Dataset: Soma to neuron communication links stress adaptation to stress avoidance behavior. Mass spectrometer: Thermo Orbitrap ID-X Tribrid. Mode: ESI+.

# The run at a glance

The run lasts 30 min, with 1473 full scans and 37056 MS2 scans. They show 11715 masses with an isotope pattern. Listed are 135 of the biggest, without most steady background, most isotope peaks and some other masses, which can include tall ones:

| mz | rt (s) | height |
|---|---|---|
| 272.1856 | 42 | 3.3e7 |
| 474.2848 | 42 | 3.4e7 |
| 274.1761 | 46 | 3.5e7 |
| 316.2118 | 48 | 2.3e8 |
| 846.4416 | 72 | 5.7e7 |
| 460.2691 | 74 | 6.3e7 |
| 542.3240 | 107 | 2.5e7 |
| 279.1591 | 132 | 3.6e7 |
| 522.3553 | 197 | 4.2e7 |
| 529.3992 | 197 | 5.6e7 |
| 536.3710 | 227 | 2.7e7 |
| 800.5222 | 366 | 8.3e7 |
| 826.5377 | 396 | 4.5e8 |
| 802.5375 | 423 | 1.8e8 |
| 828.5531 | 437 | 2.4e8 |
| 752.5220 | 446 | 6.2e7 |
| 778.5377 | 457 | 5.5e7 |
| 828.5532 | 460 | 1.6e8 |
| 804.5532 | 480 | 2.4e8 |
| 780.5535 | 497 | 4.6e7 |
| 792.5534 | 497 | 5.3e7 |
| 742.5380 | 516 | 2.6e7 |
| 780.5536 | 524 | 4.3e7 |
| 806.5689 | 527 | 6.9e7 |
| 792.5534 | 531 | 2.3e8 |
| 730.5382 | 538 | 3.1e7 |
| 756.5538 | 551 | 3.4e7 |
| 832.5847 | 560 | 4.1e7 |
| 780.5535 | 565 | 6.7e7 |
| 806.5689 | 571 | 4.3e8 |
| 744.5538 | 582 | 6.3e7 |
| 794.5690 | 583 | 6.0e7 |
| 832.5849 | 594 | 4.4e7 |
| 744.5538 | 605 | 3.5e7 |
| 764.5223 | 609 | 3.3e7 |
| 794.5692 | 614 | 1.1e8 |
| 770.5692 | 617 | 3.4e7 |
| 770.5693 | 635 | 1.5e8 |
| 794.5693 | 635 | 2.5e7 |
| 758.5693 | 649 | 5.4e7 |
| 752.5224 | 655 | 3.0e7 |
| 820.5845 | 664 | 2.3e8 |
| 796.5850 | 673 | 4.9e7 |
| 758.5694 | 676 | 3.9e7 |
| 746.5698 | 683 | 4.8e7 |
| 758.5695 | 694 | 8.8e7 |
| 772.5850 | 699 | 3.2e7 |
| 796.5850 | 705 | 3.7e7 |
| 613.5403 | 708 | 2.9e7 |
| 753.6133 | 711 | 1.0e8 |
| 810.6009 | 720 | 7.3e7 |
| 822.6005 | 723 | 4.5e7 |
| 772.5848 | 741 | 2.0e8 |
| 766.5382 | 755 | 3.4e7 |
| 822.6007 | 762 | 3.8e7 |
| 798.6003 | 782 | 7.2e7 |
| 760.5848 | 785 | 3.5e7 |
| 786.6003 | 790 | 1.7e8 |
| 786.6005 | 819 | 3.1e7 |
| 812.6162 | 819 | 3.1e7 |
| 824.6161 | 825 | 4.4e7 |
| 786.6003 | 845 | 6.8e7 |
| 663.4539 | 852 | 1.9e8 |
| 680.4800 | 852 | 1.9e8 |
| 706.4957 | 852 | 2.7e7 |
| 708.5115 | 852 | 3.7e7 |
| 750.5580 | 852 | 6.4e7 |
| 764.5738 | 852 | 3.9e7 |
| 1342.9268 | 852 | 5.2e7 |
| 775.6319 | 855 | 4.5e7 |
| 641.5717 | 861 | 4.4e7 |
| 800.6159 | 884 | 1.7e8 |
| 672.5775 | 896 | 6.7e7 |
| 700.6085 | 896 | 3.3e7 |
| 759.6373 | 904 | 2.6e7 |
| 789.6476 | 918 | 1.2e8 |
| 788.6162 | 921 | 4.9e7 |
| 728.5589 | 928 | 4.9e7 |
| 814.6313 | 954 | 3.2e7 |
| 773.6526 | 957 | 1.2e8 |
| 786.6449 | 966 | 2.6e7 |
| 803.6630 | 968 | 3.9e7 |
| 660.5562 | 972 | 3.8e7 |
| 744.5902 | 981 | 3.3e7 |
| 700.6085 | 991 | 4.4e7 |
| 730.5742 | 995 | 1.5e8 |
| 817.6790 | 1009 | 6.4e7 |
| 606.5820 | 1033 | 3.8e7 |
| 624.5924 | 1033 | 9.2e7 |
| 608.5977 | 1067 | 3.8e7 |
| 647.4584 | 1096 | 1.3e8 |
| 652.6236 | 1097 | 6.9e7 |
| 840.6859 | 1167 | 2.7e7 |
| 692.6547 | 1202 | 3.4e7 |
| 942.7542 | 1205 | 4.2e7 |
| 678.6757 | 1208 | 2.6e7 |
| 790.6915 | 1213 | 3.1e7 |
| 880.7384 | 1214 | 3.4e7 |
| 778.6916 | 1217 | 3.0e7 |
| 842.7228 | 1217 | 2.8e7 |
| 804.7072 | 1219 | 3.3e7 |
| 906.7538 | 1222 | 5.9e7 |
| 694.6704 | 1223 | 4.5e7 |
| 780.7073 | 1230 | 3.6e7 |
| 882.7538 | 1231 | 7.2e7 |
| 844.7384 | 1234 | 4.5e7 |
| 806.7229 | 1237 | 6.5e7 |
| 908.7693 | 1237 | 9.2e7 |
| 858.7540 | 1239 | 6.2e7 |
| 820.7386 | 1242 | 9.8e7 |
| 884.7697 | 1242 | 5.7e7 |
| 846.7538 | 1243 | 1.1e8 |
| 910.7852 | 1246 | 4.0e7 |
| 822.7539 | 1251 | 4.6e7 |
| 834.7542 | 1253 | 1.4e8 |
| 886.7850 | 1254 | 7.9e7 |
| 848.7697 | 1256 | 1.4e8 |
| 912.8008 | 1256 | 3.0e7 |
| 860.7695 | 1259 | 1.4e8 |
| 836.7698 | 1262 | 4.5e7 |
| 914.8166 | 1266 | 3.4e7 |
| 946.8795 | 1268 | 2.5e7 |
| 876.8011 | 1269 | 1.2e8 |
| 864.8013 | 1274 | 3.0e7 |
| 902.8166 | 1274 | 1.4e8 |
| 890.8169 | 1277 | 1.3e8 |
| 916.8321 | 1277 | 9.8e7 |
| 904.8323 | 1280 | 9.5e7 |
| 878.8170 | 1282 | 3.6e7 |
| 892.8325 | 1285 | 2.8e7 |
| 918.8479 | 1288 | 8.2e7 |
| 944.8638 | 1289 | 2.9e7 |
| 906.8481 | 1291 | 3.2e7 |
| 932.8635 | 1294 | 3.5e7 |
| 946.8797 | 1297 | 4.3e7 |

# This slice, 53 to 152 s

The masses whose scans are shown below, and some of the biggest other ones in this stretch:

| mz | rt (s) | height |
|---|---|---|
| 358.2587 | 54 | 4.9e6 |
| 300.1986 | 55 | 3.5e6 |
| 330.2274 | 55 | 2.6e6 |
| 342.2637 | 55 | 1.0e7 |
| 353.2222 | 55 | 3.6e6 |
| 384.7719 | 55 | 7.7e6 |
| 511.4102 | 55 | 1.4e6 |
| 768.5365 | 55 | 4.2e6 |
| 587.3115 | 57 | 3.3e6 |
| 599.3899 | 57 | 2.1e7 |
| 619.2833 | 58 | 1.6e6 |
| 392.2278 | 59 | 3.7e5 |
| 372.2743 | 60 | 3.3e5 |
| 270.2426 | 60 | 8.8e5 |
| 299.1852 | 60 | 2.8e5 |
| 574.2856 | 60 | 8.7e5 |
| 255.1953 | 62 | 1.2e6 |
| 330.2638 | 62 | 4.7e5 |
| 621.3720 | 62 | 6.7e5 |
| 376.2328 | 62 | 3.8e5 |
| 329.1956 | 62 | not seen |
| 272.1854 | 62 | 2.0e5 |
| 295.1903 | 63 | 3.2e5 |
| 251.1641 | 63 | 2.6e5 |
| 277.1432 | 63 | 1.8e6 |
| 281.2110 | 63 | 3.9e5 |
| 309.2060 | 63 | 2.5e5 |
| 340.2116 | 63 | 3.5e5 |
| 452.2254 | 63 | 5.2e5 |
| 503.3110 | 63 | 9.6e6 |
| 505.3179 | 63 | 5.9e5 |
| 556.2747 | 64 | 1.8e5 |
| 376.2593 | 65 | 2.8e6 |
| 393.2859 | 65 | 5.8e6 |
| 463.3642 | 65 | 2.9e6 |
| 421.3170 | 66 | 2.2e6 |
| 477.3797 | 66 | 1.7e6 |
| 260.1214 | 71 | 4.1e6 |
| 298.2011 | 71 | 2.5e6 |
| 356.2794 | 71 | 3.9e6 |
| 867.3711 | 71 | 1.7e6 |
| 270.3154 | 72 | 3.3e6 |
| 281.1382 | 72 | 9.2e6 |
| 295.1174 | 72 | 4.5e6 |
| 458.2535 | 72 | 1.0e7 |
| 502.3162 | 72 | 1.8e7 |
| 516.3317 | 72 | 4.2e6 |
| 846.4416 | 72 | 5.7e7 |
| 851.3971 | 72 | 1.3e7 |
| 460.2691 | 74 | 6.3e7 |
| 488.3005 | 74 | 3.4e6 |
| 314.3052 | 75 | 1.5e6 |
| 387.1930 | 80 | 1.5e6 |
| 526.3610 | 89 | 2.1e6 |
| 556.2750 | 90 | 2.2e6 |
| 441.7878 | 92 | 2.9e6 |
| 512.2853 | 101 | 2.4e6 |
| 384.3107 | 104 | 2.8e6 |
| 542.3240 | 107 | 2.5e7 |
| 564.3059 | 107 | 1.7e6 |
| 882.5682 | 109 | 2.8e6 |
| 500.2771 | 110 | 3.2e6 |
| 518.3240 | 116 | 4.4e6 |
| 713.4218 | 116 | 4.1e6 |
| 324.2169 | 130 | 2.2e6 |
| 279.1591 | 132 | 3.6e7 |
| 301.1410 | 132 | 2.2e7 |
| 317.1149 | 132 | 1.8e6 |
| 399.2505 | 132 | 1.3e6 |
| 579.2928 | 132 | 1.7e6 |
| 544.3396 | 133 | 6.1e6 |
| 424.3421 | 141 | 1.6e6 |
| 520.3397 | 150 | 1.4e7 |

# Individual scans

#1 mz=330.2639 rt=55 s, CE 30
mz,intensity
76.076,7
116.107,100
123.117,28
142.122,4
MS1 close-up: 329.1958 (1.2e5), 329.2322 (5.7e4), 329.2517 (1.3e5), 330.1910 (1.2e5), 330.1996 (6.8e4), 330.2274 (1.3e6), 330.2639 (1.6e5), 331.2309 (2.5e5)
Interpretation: The ion is C18H36NO4+. Confidence 0.96.
Peak formulas, by exact mass: m/z 76.076 C3H10NO+; m/z 116.107 C6H14NO+; m/z 123.117 C9H15+; m/z 142.122 C8H16NO+

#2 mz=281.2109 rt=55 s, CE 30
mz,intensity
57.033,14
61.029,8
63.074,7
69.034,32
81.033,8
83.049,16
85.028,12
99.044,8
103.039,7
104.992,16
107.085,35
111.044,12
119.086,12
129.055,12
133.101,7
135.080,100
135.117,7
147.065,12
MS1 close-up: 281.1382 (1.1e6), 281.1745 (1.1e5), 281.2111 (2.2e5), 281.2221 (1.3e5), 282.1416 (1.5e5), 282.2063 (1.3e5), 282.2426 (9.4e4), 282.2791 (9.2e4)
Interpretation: Best ion formula, uncertain: C17H29O3+. Confidence 0.74. The spectrum may be mixed.
Peak formulas, by exact mass: m/z 57.033 C3H5O+; m/z 61.029 C2H5O2+; m/z 69.034 C4H5O+; m/z 81.033 C5H5O+; m/z 83.049 C5H7O+; m/z 85.028 C4H5O2+; m/z 99.044 C5H7O2+; m/z 103.039 C4H7O3+; m/z 107.085 C8H11+; m/z 111.044 C6H7O2+; m/z 119.086 C9H11+; m/z 129.055 C6H9O3+; m/z 133.101 C10H13+; m/z 135.080 C9H11O+; m/z 135.117 C10H15+
Chance of each structure for C17H28O3 [M+H]+: Dihydropanaxacol, CCCCCCCC(O)C(O)CC#CC#CC(O)CC, p=12%; not listed, p=88%

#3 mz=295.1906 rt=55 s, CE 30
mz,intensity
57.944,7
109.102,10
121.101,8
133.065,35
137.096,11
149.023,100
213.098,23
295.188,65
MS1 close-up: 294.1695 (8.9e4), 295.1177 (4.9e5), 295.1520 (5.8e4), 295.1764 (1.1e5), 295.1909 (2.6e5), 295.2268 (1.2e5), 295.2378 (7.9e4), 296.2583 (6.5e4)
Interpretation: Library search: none. Tentative formulas, best first: C17H27O4+ 0.59. The first would be C17H26O4 as [M+H]+. If C17H27O4+: fragment formulas: 149.023 C8H5O3+, 137.096 C9H13O+, 133.065 C9H9O+, 121.101 C9H13+, 109.102 C8H13+. The spectrum may be mixed.

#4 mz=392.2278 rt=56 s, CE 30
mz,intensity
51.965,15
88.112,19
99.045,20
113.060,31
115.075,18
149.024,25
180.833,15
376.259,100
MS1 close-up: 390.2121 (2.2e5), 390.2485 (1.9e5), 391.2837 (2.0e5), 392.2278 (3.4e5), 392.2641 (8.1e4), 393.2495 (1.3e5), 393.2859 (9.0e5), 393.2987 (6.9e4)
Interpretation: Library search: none. Formula: undetermined. Small ions: 115.075 C6H11O2+, 113.060 C6H9O2+, 88.112 C5H14N+.

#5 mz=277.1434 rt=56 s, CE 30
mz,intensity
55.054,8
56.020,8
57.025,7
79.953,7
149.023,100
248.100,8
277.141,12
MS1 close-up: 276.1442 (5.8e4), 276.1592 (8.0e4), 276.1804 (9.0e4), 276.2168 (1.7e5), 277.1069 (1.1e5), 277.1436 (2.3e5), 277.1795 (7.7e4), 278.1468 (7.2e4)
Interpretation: Best ion formula, uncertain: C16H21O4+. Confidence 0.65. The spectrum may be mixed.
Peak formulas, by exact mass: m/z 55.054 C4H7+; m/z 149.023 C8H5O3+; m/z 277.141 C16H21O4+ (precursor)
Chance of each structure: Mono(2-ethyl-5-hydroxyhexyl)phthalate, CCC(CCC(C)O)COC(=O)c1ccccc1C(=O)O as [M+H-H2O]+, p=9%; CC1(C)CCC(OC(=O)c2ccccc2C(=O)O)CC1 as [M+H]+, p=4%; not listed, p=87%

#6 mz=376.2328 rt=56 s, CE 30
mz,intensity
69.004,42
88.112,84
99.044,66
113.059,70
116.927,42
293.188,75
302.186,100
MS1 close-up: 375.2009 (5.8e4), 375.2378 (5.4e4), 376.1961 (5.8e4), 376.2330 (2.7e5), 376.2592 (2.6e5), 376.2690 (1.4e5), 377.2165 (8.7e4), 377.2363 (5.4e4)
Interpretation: Best ion formula, uncertain: C18H34NO7+. Another ion of the same compound would help confirm this. The spectrum may be mixed.

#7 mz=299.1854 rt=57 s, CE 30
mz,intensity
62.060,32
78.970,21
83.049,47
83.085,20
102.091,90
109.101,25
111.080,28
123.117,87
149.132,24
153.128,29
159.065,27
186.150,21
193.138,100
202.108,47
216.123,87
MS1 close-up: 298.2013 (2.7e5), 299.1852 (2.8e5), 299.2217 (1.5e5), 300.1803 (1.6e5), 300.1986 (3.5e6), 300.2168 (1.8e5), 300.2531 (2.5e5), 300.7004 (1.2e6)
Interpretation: The ion is C16H27O5+. Another ion of the same compound would help confirm this. Some main peaks are unassigned, so the spectrum may be mixed. The spectrum may be mixed.

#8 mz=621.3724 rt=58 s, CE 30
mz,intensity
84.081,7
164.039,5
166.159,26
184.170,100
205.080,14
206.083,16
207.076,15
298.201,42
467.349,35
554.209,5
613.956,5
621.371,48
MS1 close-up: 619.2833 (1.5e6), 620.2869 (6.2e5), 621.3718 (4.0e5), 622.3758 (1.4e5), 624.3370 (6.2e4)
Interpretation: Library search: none. Formula: undetermined. Small ions: 166.159 C11H20N+, 84.081 C5H10N+.

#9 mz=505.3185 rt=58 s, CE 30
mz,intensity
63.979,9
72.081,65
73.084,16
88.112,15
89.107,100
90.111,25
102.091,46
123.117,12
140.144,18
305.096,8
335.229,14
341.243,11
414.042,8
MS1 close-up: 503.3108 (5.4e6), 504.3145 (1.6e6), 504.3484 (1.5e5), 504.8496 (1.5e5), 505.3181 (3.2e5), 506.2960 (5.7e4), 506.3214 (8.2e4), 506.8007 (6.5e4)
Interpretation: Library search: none. Tentative formulas, best first: C28H46N2O4P+ 0.18. Small ions: 123.117 C9H15+, 102.091 C5H12NO+, 89.107 C4H13N2+, 88.112 C5H14N+, 72.081 C4H10N+.

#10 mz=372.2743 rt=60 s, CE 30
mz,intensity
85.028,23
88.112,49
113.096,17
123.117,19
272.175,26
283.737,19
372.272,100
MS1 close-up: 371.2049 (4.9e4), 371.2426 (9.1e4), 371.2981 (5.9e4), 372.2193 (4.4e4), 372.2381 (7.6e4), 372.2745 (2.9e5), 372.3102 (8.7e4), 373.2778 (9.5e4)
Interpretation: Best ion formula, uncertain: C20H38NO5+. This scan alone may not settle the call. Confidence 0.83.
Peak formulas, by exact mass: m/z 85.028 C4H5O2+; m/z 88.112 C5H14N+; m/z 113.096 C7H13O+; m/z 123.117 C9H15+; m/z 372.272 C20H38NO5+ (precursor)

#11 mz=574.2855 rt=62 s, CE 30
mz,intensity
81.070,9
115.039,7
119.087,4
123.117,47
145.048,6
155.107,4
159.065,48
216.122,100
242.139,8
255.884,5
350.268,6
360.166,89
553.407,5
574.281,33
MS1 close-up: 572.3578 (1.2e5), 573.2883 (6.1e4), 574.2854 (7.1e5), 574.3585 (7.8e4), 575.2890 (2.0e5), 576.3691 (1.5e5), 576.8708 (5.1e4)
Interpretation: Best ion formula, uncertain: C27H44NO12+. Confidence 0.78.
Peak formulas, by exact mass: m/z 81.070 C6H9+; m/z 115.039 C5H7O3+; m/z 123.117 C9H15+; m/z 145.048 C6H9O4+; m/z 155.107 C9H15O2+; m/z 159.065 C7H11O4+; m/z 216.122 C10H18NO4+; m/z 242.139 C12H20NO4+; m/z 350.268 C21H36NO3+; m/z 360.166 C16H26NO8+; m/z 574.281 C27H44NO12+ (precursor)

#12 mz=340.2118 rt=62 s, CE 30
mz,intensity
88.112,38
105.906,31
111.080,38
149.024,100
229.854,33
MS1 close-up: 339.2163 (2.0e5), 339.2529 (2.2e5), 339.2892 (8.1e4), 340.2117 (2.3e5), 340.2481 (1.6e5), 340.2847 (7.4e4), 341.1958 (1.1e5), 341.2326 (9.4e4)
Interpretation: Best ion formula, uncertain: C18H30NO5+. Confidence 0.83. Class: Benzene and substituted derivatives. The spectrum may be mixed.
Peak formulas, by exact mass: m/z 111.080 C7H11O+; m/z 149.024 C8H5O3+

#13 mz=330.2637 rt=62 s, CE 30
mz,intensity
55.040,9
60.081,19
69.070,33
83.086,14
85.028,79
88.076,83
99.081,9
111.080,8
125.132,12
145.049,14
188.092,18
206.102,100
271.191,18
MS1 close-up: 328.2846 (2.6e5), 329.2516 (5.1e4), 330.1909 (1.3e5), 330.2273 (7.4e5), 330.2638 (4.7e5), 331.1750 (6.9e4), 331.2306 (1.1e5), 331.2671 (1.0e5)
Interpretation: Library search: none. Formula: undetermined. Small ions: 145.049 C6H9O4+, 125.132 C9H17+, 111.080 C7H11O+, 99.081 C6H11O+, 88.076 C4H10NO+, 85.028 C4H5O2+, 83.086 C6H11+, 69.070 C5H9+, 60.081 C3H10N+. Often a marker: 85.028 (the acylcarnitine marker); isomers are possible. The spectrum may be mixed.

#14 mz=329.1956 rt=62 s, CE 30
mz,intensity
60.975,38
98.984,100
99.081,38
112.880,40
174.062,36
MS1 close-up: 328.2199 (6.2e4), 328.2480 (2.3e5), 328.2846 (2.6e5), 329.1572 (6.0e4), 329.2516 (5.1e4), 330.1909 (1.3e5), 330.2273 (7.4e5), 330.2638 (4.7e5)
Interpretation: Best ion formula, uncertain: C17H29O6+. Another ion of the same compound would help confirm this.

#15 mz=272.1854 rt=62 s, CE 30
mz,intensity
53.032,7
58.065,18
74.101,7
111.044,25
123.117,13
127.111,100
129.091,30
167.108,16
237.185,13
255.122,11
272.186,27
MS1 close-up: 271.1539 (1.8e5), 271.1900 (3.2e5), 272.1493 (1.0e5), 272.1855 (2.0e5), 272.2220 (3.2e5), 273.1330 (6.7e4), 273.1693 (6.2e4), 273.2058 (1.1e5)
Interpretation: Best ion formula, uncertain: C14H26NO4+. Confidence 0.89. The spectrum may be mixed.
Peak formulas, by exact mass: m/z 111.044 C6H7O2+; m/z 123.117 C9H15+; m/z 127.111 C8H15O+; m/z 129.091 C7H13O2+; m/z 272.186 C14H26NO4+ (precursor)

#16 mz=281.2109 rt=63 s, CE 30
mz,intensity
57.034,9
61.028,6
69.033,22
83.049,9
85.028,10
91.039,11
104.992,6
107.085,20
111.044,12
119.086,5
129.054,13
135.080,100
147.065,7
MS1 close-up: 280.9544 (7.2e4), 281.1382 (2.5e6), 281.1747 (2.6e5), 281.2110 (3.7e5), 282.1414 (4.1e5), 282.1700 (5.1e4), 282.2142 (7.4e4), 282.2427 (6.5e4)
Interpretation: Best ion formula, uncertain: C17H29O3+. Confidence 0.74. The spectrum may be mixed.
Peak formulas, by exact mass: m/z 57.034 C3H5O+; m/z 61.028 C2H5O2+; m/z 69.033 C4H5O+; m/z 83.049 C5H7O+; m/z 85.028 C4H5O2+; m/z 91.039 C3H7O3+; m/z 107.085 C8H11+; m/z 111.044 C6H7O2+; m/z 119.086 C9H11+; m/z 129.054 C6H9O3+; m/z 135.080 C9H11O+
Chance of each structure for C17H28O3 [M+H]+: Dihydropanaxacol, CCCCCCCC(O)C(O)CC#CC#CC(O)CC, p=12%; not listed, p=88%

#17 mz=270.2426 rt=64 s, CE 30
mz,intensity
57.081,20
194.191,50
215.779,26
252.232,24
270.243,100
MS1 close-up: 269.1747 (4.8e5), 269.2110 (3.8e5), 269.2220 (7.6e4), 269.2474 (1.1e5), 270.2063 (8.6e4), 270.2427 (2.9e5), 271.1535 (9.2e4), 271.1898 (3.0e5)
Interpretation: The ion is C16H32NO2+. Confidence 0.98.
Peak formulas, by exact mass: m/z 194.191 C13H24N+ (C3H8O2 lost); m/z 252.232 C16H30NO+ (H2O lost); m/z 270.243 C16H32NO2+ (precursor)

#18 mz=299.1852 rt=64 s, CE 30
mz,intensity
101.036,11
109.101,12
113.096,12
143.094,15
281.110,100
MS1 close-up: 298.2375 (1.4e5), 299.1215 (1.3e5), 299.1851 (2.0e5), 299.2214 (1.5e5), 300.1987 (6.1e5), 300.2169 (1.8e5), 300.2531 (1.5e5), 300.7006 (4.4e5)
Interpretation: Best ion formula, uncertain: C16H27O5+. Another ion of the same compound would help confirm this. Some main peaks are unassigned, so the spectrum may be mixed. The spectrum may be mixed.

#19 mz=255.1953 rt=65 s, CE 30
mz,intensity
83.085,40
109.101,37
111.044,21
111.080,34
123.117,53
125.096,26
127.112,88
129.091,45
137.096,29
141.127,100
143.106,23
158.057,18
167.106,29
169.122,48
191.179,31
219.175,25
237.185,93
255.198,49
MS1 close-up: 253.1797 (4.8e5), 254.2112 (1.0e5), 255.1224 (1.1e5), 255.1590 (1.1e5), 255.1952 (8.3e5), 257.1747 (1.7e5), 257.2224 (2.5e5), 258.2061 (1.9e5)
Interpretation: The ion is C15H27O3+. Confidence 1.00.
Peak formulas, by exact mass: m/z 83.085 C6H11+; m/z 109.101 C8H13+; m/z 111.044 C6H7O2+; m/z 111.080 C7H11O+; m/z 123.117 C9H15+; m/z 125.096 C8H13O+; m/z 127.112 C8H15O+; m/z 129.091 C7H13O2+; m/z 137.096 C9H13O+; m/z 141.127 C9H17O+; m/z 143.106 C8H15O2+; m/z 167.106 C10H15O2+ (C5H12O lost); m/z 169.122 C10H17O2+ (C5H10O lost); m/z 191.179 C14H23+ (CH2O2 + H2O lost); m/z 237.185 C15H25O2+ (H2O lost); m/z 255.198 C15H27O3+ (precursor)

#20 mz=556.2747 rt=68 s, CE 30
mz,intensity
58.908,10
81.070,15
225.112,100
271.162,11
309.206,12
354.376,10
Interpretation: C27H42NO11+; most likely C27H38O11 as [M+NH4]+. No structure assigned. Confidence 0.80. Class: Carboxylic acids and derivatives. This scan alone may not settle the call.
Peak formulas, by exact mass: m/z 81.070 C6H9+; m/z 225.112 C12H17O4+; m/z 309.206 C18H29O4+
Chance of each structure for C27H38O11 [M+NH4]+: C=CC(=O)OCC(CC)(COCCC(=O)OCC(CC)(COC(=O)C=C)COC(=O)C=C)COC(=O)C=C, p=33%; C=CC(=O)OCCC(=O)OCC(CC)(COCC(CC)(COC(=O)C=C)COC(=O)C=C)COC(=O)C=C (in silico), p=3%; not listed, p=64%

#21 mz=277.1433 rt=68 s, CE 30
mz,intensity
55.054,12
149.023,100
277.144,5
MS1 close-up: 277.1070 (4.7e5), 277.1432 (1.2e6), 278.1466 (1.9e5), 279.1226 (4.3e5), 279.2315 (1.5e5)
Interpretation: The ion is C16H21O4+. Confidence 0.97.
Peak formulas, by exact mass: m/z 55.054 C4H7+; m/z 149.023 C8H5O3+; m/z 277.144 C16H21O4+ (precursor)

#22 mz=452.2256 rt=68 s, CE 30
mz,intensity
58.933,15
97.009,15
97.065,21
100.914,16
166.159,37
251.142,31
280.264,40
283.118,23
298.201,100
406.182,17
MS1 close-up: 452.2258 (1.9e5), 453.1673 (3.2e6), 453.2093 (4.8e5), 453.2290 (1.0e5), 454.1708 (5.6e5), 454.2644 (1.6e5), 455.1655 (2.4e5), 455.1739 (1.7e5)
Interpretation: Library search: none. Formula: undetermined. Precursor loses C2H6O to 406.182. Small ions: 166.159 C11H20N+, 97.065 C6H9O+.

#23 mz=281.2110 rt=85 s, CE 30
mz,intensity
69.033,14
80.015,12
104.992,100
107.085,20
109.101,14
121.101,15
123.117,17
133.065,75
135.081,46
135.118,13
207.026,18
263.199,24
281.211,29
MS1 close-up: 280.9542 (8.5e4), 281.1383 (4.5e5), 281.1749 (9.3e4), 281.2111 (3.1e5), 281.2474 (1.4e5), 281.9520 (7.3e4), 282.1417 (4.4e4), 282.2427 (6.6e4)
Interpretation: C17H29O3+; most likely C17H28O3 as [M+H]+. No structure assigned. Confidence 0.80. The spectrum may be mixed.
Peak formulas, by exact mass: m/z 69.033 C4H5O+; m/z 107.085 C8H11+; m/z 109.101 C8H13+; m/z 121.101 C9H13+; m/z 123.117 C9H15+; m/z 133.065 C9H9O+; m/z 135.081 C9H11O+; m/z 263.199 C17H27O2+ (H2O lost); m/z 281.211 C17H29O3+ (precursor)

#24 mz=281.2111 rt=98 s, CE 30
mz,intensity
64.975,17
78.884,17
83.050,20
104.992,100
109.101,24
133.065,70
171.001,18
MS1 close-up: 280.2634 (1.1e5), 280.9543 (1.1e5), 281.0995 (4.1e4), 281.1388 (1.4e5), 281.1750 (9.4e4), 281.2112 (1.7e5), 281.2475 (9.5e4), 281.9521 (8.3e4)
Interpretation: The ion is C17H29O3+. This scan alone may not settle the call. Some main peaks are unassigned, so the spectrum may be mixed. The spectrum may be mixed.

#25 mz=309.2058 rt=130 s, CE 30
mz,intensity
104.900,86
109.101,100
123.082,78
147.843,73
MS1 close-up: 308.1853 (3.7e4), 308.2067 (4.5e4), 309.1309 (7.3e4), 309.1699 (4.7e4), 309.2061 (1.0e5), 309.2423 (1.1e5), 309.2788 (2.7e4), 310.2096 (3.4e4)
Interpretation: The ion is C18H29O4+. This scan alone may not settle the call. The spectrum may be mixed.

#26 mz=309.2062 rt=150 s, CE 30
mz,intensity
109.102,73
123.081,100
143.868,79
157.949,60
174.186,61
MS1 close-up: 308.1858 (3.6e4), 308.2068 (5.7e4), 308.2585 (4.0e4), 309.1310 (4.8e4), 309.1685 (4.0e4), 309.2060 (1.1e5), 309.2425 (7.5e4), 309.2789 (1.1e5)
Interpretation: The ion is C18H29O4+. This scan alone may not settle the call. The spectrum may be mixed.

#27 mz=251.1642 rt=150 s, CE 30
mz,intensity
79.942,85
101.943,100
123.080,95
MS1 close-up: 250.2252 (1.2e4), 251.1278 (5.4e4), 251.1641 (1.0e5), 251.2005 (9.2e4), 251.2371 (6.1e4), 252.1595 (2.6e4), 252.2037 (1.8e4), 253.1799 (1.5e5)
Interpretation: Best ion formula, uncertain: C15H23O3+. This scan alone may not settle the call. The spectrum may be mixed.

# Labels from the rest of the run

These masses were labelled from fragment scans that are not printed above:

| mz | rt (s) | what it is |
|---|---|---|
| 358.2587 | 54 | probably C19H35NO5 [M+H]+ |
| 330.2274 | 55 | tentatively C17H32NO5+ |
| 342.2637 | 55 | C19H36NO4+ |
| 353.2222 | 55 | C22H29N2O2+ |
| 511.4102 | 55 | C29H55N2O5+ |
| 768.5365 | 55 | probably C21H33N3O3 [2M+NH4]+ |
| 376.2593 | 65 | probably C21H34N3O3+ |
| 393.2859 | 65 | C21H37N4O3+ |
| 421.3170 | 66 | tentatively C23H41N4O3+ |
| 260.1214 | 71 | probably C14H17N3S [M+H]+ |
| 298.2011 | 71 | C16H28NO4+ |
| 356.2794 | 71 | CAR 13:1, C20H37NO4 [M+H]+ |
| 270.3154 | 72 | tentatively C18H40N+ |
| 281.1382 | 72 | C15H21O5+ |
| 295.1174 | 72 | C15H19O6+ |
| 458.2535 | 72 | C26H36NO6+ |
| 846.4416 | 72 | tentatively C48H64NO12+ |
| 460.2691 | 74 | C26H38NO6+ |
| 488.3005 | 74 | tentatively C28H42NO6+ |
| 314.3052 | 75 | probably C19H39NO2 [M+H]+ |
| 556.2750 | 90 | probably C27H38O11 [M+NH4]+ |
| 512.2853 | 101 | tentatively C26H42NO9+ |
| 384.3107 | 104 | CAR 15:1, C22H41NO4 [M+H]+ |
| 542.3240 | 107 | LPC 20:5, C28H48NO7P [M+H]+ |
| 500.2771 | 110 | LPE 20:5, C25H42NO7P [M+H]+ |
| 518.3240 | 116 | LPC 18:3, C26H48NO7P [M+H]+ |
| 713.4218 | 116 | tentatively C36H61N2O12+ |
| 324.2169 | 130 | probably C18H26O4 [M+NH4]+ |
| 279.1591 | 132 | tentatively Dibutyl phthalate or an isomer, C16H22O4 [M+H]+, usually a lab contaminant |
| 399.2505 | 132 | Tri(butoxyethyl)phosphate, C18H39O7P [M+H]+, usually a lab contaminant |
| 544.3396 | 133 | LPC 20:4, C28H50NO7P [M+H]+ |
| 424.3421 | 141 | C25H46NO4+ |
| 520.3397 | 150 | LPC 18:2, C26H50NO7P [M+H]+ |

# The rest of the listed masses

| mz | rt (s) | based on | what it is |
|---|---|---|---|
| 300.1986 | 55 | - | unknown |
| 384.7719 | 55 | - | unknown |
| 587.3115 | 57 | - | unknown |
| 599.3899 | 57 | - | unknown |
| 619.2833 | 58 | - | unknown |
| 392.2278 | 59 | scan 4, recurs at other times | unknown (perhaps background, or a peak's tail) |
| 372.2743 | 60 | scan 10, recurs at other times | tentatively C20H38NO5+ (perhaps background, or a peak's tail) |
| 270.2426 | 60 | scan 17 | C16H32NO2+ |
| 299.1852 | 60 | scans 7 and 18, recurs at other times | probably C16H27O5+ (the spectrum may be mixed) (perhaps background, or a peak's tail) |
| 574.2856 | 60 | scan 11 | tentatively C27H44NO12+ |
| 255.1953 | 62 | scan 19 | C15H27O3+ |
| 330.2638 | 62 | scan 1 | C18H36NO4+ |
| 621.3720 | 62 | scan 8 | unknown |
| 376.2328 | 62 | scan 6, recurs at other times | tentatively C18H34NO7+ (the spectrum may be mixed) (perhaps background, or a peak's tail) |
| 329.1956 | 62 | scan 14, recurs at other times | tentatively C17H29O6+ (not in the survey scan, so doubtful) (perhaps background, or a peak's tail) |
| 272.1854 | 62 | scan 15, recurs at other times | tentatively C14H26NO4+ (the spectrum may be mixed) (perhaps background, or a peak's tail) |
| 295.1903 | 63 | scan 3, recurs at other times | unknown (perhaps background, or a peak's tail) |
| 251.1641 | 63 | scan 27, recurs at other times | tentatively C15H23O3+ (the spectrum may be mixed) (perhaps background, or a peak's tail) |
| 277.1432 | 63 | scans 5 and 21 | tentatively C16H21O4+ (the spectrum may be mixed) |
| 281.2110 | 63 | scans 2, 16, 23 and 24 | probably C17H28O3 [M+H]+ (the spectrum may be mixed) |
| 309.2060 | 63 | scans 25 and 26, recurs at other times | probably C18H29O4+ (the spectrum may be mixed) (perhaps background, or a peak's tail) |
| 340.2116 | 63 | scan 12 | tentatively C18H30NO5+ (the spectrum may be mixed) |
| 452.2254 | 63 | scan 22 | unknown |
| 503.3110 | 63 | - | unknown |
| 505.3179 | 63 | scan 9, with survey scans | probably an isotope peak of 503.3110 |
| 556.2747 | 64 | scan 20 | probably C27H38O11 [M+NH4]+ |
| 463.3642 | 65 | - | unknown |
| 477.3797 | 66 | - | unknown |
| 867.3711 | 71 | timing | probably [M+K]+ of the molecule that gives 846.4416 (tentatively C48H60O12) |
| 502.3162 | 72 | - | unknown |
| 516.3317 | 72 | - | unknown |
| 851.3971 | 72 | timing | probably [M+Na]+ of the molecule that gives 846.4416 (tentatively C48H60O12) |
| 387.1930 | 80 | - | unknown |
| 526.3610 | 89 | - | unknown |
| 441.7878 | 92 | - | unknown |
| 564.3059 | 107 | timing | probably [M+Na]+ of the molecule that gives 542.3240 (LPC 20:5) |
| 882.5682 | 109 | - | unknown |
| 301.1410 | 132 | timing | probably [M+Na]+ of the molecule that gives 279.1591 (tentatively Dibutyl phthalate or an isomer), usually a lab contaminant |
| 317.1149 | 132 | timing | probably [M+K]+ of the molecule that gives 279.1591 (tentatively Dibutyl phthalate or an isomer), usually a lab contaminant |
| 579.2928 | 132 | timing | probably [2M+Na]+ of the molecule that gives 279.1591 (tentatively Dibutyl phthalate or an isomer), usually a lab contaminant |

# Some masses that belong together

- At 72 s, 3 masses probably come from one molecule, C48H60O12: 846.4416 [M+NH4]+, 851.3971 [M+Na]+ and 867.3711 [M+K]+.
- At 107 s, 2 masses probably come from one molecule, LPC 20:5 (C28H48NO7P): 542.3240 [M+H]+ and 564.3059 [M+Na]+.
- At 132 s, 4 masses probably come from one molecule, tentatively Dibutyl phthalate or an isomer (C16H22O4), usually a lab contaminant: 279.1591 [M+H]+, 301.1410 [M+Na]+, 317.1149 [M+K]+ and 579.2928 [2M+Na]+.